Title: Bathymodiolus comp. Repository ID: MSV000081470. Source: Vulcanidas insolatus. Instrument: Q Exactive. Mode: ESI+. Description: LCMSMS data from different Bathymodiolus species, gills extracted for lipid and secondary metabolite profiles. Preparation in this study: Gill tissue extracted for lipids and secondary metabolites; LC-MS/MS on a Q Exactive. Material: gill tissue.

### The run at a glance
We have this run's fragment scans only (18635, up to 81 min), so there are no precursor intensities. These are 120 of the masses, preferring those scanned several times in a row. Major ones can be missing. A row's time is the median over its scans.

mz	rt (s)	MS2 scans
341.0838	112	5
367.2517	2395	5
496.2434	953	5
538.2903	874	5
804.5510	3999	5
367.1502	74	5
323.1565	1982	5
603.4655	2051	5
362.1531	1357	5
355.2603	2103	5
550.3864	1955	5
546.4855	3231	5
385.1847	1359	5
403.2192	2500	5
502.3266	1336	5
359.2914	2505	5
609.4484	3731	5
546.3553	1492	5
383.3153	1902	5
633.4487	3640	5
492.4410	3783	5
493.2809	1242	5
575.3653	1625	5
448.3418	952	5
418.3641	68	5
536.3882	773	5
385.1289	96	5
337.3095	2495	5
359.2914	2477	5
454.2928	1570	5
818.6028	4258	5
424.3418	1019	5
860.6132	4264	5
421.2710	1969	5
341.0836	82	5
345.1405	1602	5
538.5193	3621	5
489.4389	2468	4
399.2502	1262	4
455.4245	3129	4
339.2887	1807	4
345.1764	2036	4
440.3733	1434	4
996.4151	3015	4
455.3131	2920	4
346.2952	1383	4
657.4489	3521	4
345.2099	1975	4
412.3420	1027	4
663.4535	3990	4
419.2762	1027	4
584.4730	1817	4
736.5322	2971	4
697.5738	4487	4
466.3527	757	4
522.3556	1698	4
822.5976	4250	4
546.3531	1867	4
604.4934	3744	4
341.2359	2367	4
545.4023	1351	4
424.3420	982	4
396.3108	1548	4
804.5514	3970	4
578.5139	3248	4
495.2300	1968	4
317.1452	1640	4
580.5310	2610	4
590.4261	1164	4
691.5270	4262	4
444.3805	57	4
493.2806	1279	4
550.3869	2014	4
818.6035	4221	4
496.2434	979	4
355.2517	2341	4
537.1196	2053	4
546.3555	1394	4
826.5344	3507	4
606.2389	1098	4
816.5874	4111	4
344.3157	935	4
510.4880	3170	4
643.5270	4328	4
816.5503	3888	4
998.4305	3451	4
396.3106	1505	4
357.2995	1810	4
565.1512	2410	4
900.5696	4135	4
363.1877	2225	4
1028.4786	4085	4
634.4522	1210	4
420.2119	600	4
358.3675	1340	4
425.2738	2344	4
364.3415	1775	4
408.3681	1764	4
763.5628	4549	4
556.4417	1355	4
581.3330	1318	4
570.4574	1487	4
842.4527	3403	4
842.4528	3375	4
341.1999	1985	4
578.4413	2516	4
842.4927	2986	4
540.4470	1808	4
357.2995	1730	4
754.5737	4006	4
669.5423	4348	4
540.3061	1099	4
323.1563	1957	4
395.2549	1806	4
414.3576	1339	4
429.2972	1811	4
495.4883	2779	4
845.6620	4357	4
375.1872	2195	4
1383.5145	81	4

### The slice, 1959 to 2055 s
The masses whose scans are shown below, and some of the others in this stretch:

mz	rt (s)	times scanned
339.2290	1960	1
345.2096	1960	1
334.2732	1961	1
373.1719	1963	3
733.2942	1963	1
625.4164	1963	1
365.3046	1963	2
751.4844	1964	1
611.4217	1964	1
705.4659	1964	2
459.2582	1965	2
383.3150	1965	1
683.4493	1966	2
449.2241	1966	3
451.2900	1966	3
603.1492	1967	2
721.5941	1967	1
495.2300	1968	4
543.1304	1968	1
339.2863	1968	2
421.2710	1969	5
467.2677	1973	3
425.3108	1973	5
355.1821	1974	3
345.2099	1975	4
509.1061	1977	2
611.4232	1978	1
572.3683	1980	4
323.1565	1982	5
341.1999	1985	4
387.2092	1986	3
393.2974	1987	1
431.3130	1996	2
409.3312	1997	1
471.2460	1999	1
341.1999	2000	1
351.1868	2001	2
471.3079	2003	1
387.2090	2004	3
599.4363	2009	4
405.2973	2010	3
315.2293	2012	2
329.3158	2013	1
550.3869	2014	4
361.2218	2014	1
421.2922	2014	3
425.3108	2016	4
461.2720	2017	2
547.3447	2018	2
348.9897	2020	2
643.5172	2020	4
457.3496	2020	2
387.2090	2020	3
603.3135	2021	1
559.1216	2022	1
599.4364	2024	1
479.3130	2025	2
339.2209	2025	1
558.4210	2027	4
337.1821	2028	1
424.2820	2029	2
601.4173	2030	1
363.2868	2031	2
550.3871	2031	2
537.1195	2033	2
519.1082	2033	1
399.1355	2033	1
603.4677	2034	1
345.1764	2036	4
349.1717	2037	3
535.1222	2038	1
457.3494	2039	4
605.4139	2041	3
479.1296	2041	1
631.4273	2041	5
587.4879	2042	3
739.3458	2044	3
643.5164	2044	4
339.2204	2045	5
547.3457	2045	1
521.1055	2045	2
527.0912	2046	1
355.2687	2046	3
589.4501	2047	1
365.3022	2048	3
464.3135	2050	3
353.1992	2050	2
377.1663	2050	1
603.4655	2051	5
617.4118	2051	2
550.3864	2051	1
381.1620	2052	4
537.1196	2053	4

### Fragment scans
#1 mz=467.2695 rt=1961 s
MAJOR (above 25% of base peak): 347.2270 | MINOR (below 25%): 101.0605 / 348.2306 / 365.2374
By mass alone: 101.0605 C5H9O2+. Tentative formulas, best first: C22H45O6P2+, score 0.08.

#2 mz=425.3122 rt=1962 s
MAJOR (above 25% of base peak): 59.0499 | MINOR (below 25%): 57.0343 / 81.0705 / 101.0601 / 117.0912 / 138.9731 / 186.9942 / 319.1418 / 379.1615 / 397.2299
Likely PPG (7), CC(O)COC(C)COC(C)COC(C)COC(C)COC(C)COC(C)CO or a close isomer (C21H44O8, [M+H]+). Estimated probability 0.85. Class: Organooxygen compounds.
Fragment ions:
- 57.0343 C3H5O+
- 59.0499 C3H7O+
- 81.0705 C6H9+
- 101.0601 C5H9O2+
- 117.0912 C6H13O2+
Structure candidates for C21H44O8 [M+H]+, most likely first:
- PPG (7), CC(O)COC(C)COC(C)COC(C)COC(C)COC(C)COC(C)CO, p=0.25
- CC(O)COCC(C)OCC(C)OCC(C)OCC(C)OCC(C)OCC(C)O, p=0.06
- something else, p=0.69

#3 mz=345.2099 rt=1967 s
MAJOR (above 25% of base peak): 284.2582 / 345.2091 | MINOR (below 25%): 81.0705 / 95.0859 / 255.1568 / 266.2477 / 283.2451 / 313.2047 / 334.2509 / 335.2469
By mass alone: 95.0859 C7H11+, 81.0705 C6H9+.

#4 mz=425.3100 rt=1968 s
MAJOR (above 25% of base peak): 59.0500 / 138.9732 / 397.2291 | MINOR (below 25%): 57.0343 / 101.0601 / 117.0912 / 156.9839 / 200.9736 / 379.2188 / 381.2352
Tentatively PPG (7), CC(O)COC(C)COC(C)COC(C)COC(C)COC(C)COC(C)CO (C21H44O8, [M+H]+).

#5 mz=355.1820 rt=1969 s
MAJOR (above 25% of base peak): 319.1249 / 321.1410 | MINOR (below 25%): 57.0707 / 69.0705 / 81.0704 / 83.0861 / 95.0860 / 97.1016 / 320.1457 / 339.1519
Neutral losses: H2O + NH3 to 320.1457. By mass alone: 97.1016 C7H13+, 95.0860 C7H11+, 83.0861 C6H11+, 81.0704 C6H9+, 69.0705 C5H9+.

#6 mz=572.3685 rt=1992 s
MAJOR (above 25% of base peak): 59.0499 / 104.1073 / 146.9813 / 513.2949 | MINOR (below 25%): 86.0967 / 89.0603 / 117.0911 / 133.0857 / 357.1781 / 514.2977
Composition C28H56NNaO7P+; not identified further. Estimated probability 0.99. Class: Glycerophospholipids.
Fragment ions:
- 59.0499 C3H7O+
- 86.0967 C5H12N+
- 104.1073 C5H14NO+
- 117.0911 C6H13O2+
- 146.9813 C2H5NaO4P+

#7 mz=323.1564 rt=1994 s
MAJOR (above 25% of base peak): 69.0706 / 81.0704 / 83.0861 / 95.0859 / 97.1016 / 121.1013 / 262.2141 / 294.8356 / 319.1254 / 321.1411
By mass alone: 121.1013 C9H13+, 97.1016 C7H13+, 95.0859 C7H11+, 83.0861 C6H11+, 81.0704 C6H9+, 69.0706 C5H9+.

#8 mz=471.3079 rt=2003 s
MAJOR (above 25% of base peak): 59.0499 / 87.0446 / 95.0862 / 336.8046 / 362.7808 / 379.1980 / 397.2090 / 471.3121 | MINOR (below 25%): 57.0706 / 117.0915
By mass alone: 117.0915 C6H13O2+, 95.0862 C7H11+, 87.0446 C4H7O2+, 57.0706 C4H9+.

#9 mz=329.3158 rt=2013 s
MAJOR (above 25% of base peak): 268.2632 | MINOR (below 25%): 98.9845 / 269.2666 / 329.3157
Composition C19H41N2O2+; not identified further.

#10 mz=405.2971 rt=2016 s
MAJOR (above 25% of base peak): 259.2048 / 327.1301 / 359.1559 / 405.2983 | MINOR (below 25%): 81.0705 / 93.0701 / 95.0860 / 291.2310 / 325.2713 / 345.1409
By mass alone: 95.0860 C7H11+, 93.0701 C7H9+, 81.0705 C6H9+.

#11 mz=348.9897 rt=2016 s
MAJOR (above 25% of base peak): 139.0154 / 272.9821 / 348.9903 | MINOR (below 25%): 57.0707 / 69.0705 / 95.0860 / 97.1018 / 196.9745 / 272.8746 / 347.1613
Likely Tris(1-chloro-2-propyl)phosphate, CC(CCl)OP(=O)(OC(C)CCl)OC(C)CCl or a close isomer (C9H18Cl3O4P, [M+Na]+). Estimated probability 0.75.
Fragment ions:
- 57.0707 C4H9+
- 69.0705 C5H9+
- 95.0860 C7H11+
- 97.1018 C7H13+
- 272.9821 C6H13Cl2NaO4P+
- 348.9903 precursor
Structure candidates for C9H18Cl3O4P [M+Na]+, most likely first:
- Tris(1-chloro-2-propyl)phosphate, CC(CCl)OP(=O)(OC(C)CCl)OC(C)CCl, p=0.29
- Tris(3-chloropropyl) phosphate, O=P(OCCCCl)(OCCCCl)OCCCCl, p=0.05
- bis(1-chloropropan-2-yl) 2-chloropropyl phosphate, CC(Cl)COP(=O)(OC(C)CCl)OC(C)CCl, p=0.04
- Tris(2-chloropropyl) phosphate, CC(Cl)COP(=O)(OCC(C)Cl)OCC(C)Cl, p=0.03
- something else, p=0.59

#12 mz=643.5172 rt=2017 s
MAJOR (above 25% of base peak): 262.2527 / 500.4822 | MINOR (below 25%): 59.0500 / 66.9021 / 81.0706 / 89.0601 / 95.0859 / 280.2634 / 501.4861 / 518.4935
Composition C36H72N2O5P+; not identified further.

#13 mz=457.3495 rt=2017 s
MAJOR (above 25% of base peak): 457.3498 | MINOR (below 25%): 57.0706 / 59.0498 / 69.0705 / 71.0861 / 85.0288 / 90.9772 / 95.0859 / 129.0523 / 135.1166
By mass alone: 95.0859 C7H11+, 85.0288 C4H5O2+, 71.0861 C5H11+, 69.0705 C5H9+, 59.0498 C3H7O+.

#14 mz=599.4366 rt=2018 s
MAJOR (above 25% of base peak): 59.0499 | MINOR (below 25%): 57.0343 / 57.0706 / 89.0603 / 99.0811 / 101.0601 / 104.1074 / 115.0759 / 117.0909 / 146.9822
Tentatively CC(O)COC(C)COC(C)COC(C)COC(C)COCC(C)OCC(C)OCC(C)OCC(C)OCC(C)O or a related isomer (C30H62O11, [M+H]+). Estimated probability 0.52. Class: Organooxygen compounds.
Fragment ions:
- 59.0499 C3H7O+
- 89.0603 C4H9O2+
- 101.0601 C5H9O2+
- 117.0909 C6H13O2+

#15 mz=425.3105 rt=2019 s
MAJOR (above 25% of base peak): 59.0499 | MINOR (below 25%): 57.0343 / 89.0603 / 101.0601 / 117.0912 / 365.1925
[M+H]+ of C21H44O8, probably PPG (7), CC(O)COC(C)COC(C)COC(C)COC(C)COC(C)COC(C)CO. Estimated probability 0.71. Class: Organooxygen compounds.
Fragment ions:
- 57.0343 C3H5O+
- 59.0499 C3H7O+
- 89.0603 C4H9O2+
- 101.0601 C5H9O2+
- 117.0912 C6H13O2+
Structure candidates for C21H44O8 [M+H]+, most likely first:
- PPG (7), CC(O)COC(C)COC(C)COC(C)COC(C)COC(C)COC(C)CO, p=0.71
- something else, p=0.29

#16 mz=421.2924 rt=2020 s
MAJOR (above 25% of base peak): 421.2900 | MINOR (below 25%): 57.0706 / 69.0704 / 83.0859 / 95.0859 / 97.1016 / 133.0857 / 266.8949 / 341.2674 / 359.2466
By mass alone: 97.1016 C7H13+, 95.0859 C7H11+, 83.0859 C6H11+, 69.0704 C5H9+, 57.0706 C4H9+.

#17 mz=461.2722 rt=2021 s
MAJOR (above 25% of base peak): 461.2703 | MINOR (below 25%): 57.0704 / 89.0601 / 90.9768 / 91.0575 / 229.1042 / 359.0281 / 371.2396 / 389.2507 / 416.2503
By mass alone: 89.0601 C4H9O2+, 57.0704 C4H9+.

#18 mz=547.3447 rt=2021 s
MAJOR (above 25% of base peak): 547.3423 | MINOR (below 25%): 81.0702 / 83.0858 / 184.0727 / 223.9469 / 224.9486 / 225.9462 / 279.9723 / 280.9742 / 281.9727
By mass alone: 83.0858 C6H11+, 81.0702 C6H9+.

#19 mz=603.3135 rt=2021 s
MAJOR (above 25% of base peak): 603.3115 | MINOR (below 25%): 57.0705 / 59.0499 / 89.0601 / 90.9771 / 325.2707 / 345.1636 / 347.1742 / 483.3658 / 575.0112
By mass alone: 89.0601 C4H9O2+, 59.0499 C3H7O+, 57.0705 C4H9+.

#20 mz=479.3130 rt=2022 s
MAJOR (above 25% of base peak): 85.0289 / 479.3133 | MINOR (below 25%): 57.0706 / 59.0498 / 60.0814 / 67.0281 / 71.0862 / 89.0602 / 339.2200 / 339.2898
By mass alone: 89.0602 C4H9O2+, 85.0289 C4H5O2+, 71.0862 C5H11+, 60.0814 C3H10N+, 59.0498 C3H7O+, 57.0706 C4H9+.

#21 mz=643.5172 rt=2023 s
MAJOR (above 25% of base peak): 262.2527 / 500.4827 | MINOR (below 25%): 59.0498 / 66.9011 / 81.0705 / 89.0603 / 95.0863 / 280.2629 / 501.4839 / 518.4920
Tentatively CCCCCCCCCC=CCCC=CC(O)C(COP(=O)(O)CCN)NC(=O)CCCCCCCCCCCCCCC or a related isomer (C36H71N2O5P, [M+H]+).

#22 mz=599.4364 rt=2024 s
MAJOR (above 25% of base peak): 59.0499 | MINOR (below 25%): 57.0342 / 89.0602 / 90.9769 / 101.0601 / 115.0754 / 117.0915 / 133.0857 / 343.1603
Tentatively CC(O)COC(C)COC(C)COC(C)COC(C)COCC(C)OCC(C)OCC(C)OCC(C)OCC(C)O or a related isomer (C30H62O11, [M+H]+). Estimated probability 0.52. Class: Organooxygen compounds.
Fragment ions:
- 57.0342 C3H5O+
- 59.0499 C3H7O+
- 89.0602 C4H9O2+
- 101.0601 C5H9O2+
- 117.0915 C6H13O2+
- 343.1603 C13H27O10+

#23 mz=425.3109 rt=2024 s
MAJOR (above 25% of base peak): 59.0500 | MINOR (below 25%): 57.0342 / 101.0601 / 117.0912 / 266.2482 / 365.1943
[M+H]+ of C21H44O8, probably PPG (7), CC(O)COC(C)COC(C)COC(C)COC(C)COC(C)COC(C)CO. Estimated probability 0.71. Class: Organooxygen compounds.
Fragment ions:
- 57.0342 C3H5O+
- 59.0500 C3H7O+
- 101.0601 C5H9O2+
- 117.0912 C6H13O2+
Structure candidates for C21H44O8 [M+H]+, most likely first:
- PPG (7), CC(O)COC(C)COC(C)COC(C)COC(C)COC(C)COC(C)CO, p=0.71
- something else, p=0.29

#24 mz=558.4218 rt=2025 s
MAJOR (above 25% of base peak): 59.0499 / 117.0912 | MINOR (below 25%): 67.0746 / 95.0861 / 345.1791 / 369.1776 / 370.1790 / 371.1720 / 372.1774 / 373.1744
Tentatively PPG (9), CC(O)COC(C)COC(C)COC(C)COC(C)COC(C)COC(C)COC(C)COC(C)CO (C27H56O10, [M+NH4]+). Estimated probability 0.56. Class: Organooxygen compounds.
Fragment ions:
- 59.0499 C3H7O+
- 117.0912 C6H13O2+
Structure candidates for C27H56O10 [M+NH4]+, most likely first:
- PPG (9), CC(O)COC(C)COC(C)COC(C)COC(C)COC(C)COC(C)COC(C)COC(C)CO, p=0.56
- something else, p=0.44

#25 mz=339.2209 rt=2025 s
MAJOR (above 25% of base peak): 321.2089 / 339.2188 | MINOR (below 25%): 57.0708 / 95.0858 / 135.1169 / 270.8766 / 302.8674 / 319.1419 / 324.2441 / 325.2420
By mass alone: 135.1169 C10H15+, 95.0858 C7H11+.

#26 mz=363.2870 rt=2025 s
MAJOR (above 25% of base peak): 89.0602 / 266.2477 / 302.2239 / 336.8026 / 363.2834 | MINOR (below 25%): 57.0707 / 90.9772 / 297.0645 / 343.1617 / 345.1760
Best ion formula, uncertain: C21H40NaO3+. May be an in-source fragment.

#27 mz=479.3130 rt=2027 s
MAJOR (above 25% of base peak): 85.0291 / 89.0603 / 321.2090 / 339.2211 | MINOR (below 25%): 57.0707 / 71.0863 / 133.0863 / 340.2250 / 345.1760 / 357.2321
By mass alone: 133.0863 C6H13O3+, 89.0603 C4H9O2+, 85.0291 C4H5O2+.

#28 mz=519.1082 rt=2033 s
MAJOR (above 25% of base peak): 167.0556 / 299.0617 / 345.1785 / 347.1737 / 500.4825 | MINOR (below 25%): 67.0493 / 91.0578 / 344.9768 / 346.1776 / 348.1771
No confident match or formula.

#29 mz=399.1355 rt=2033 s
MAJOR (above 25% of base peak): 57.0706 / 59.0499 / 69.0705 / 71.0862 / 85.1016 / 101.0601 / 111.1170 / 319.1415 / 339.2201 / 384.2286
By mass alone: 111.1170 C8H15+, 101.0601 C5H9O2+, 85.1016 C6H13+, 71.0862 C5H11+, 69.0705 C5H9+, 59.0499 C3H7O+. Tentative formulas, best first: C12H23N4O11+, score 0.09.

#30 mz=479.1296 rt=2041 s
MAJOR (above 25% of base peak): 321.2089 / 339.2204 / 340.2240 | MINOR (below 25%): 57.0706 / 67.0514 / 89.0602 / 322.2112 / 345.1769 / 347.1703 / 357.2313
By mass alone: 89.0602 C4H9O2+, 57.0706 C4H9+.

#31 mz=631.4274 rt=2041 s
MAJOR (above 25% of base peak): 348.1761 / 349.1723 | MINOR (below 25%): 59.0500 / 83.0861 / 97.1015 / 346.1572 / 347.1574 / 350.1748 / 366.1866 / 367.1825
By mass alone: 97.1015 C7H13+, 83.0861 C6H11+.

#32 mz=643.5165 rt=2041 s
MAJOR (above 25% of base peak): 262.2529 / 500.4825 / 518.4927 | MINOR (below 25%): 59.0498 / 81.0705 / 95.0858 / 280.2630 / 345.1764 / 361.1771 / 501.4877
Composition C36H72N2O5P+; not identified further.

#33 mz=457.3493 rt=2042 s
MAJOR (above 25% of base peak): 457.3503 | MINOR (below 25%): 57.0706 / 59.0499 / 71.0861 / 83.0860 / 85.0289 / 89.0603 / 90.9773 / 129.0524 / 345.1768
Best ion formula, uncertain: C24H50NaO6+. This scan alone may not settle the call. Estimated probability 0.74.
Fragment ions:
- 57.0706 C4H9+
- 59.0499 C3H7O+
- 71.0861 C5H11+
- 83.0860 C6H11+
- 85.0289 C4H5O2+
- 129.0524 C4H10NaO3+
- 457.3503 precursor

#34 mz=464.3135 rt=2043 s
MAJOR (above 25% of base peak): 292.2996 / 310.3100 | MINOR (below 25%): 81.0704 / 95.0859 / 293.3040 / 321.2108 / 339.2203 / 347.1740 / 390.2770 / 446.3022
Composition C23H47NO6P+; not identified further.

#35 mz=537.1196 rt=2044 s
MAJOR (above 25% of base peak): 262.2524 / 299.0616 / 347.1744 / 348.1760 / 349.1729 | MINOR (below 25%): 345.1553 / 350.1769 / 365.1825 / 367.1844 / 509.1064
No confident match or formula.

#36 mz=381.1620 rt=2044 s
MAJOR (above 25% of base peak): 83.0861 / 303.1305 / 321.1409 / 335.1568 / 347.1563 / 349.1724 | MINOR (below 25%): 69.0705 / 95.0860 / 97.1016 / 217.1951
Neutral losses: CH2O2 to 335.1568, C2H4O2 to 321.1409. By mass alone: 97.1016 C7H13+, 95.0860 C7H11+, 83.0861 C6H11+, 69.0705 C5H9+. Tentative formulas, best first: C22H22FN2O3+, score 0.17; C13H25N4O9+, score 0.10.

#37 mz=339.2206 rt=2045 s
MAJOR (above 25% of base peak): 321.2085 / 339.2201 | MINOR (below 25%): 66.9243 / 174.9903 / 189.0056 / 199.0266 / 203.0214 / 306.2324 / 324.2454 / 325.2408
No annotation.

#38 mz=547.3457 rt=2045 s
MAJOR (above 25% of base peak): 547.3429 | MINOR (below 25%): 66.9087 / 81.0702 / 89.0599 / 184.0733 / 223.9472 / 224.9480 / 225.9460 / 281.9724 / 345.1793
By mass alone: 89.0599 C4H9O2+, 81.0702 C6H9+.

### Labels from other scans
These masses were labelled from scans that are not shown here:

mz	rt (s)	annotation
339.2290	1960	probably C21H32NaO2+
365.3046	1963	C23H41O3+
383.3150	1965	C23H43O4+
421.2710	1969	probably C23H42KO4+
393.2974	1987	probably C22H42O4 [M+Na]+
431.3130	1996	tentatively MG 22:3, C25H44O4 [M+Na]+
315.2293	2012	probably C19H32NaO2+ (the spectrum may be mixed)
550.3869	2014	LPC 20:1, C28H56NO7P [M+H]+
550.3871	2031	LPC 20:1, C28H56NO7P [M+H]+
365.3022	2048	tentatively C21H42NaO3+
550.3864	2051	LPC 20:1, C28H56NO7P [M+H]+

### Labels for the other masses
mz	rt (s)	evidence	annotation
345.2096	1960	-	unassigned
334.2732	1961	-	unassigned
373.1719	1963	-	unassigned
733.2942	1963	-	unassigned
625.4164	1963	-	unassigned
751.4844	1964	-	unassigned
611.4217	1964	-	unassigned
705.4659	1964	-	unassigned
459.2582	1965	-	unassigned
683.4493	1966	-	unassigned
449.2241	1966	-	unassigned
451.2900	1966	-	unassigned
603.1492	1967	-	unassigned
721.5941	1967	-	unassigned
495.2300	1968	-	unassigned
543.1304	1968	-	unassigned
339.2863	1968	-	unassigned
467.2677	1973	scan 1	unassigned
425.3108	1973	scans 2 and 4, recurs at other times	likely PPG (7) or an isomer, C21H44O8 [M+H]+, usually a lab contaminant (perhaps background, or a peak's tail)
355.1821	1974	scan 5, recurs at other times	unassigned (perhaps background, or a peak's tail)
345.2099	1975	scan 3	unassigned
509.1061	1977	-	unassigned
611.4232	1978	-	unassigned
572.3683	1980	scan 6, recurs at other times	C28H56NNaO7P+ (perhaps background, or a peak's tail)
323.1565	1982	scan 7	unassigned
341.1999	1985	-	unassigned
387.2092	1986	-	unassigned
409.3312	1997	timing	probably [M+H]+ of the molecule that gives 431.3130 (tentatively MG 22:3)
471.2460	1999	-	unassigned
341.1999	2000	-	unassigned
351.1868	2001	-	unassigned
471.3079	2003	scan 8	unassigned
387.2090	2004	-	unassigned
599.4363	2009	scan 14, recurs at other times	tentatively CC(O)COC(C)COC(C)COC(C)COC(C)COCC(C)OCC(C)OCC(C)OCC(C)OCC(C)O or an isomer, C30H62O11 [M+H]+, usually a lab contaminant (perhaps background, or a peak's tail)
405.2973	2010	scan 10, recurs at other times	unassigned (perhaps background, or a peak's tail)
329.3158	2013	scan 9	probably C19H41N2O2+
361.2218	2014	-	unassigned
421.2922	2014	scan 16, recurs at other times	unassigned (perhaps background, or a peak's tail)
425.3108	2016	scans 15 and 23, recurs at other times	likely PPG (7), C21H44O8 [M+H]+, usually a lab contaminant (perhaps background, or a peak's tail)
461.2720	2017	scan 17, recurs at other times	unassigned (perhaps background, or a peak's tail)
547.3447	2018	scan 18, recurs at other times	unassigned (perhaps background, or a peak's tail)
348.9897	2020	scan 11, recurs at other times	likely Tris(1-chloro-2-propyl)phosphate or an isomer, C9H18Cl3O4P [M+Na]+, usually a lab contaminant (perhaps background, or a peak's tail)
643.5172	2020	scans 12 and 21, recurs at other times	tentatively CCCCCCCCCC=CCCC=CC(O)C(COP(=O)(O)CCN)NC(=O)CCCCCCCCCCCCCCC or an isomer, C36H71N2O5P [M+H]+ (perhaps background, or a peak's tail)
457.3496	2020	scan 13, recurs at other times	unassigned (perhaps background, or a peak's tail)
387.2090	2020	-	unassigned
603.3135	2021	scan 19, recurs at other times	unassigned (perhaps background, or a peak's tail)
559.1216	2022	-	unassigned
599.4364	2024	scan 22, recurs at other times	tentatively CC(O)COC(C)COC(C)COC(C)COC(C)COCC(C)OCC(C)OCC(C)OCC(C)OCC(C)O or an isomer, C30H62O11 [M+H]+, usually a lab contaminant (perhaps background, or a peak's tail)
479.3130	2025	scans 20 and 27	unassigned
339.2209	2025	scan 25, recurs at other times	unassigned (perhaps background, or a peak's tail)
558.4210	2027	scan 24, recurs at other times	tentatively PPG (9), C27H56O10 [M+NH4]+, usually a lab contaminant (perhaps background, or a peak's tail)
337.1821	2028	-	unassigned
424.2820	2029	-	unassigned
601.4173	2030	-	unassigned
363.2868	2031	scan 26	tentatively C21H40NaO3+
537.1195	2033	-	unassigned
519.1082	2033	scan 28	unassigned
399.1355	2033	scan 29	unassigned
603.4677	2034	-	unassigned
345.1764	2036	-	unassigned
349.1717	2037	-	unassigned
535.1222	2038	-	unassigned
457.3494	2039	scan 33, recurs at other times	tentatively C24H50NaO6+ (perhaps background, or a peak's tail)
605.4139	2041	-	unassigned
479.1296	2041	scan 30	unassigned
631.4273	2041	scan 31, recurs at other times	unassigned (perhaps background, or a peak's tail)
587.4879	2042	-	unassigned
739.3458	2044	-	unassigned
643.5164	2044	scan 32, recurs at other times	probably C36H72N2O5P+ (perhaps background, or a peak's tail)
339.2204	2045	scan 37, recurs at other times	unassigned (perhaps background, or a peak's tail)
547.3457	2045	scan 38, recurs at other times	unassigned (perhaps background, or a peak's tail)
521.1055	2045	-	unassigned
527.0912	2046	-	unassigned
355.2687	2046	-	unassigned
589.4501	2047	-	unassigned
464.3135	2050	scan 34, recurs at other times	probably C23H47NO6P+ (perhaps background, or a peak's tail)
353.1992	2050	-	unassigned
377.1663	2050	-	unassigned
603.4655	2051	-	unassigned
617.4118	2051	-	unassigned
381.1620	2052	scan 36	unassigned
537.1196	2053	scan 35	unassigned

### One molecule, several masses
- At 1996 s, 2 masses probably come from one molecule, tentatively MG 22:3 (C25H44O4): 431.3130 [M+Na]+ and 409.3312 [M+H]+.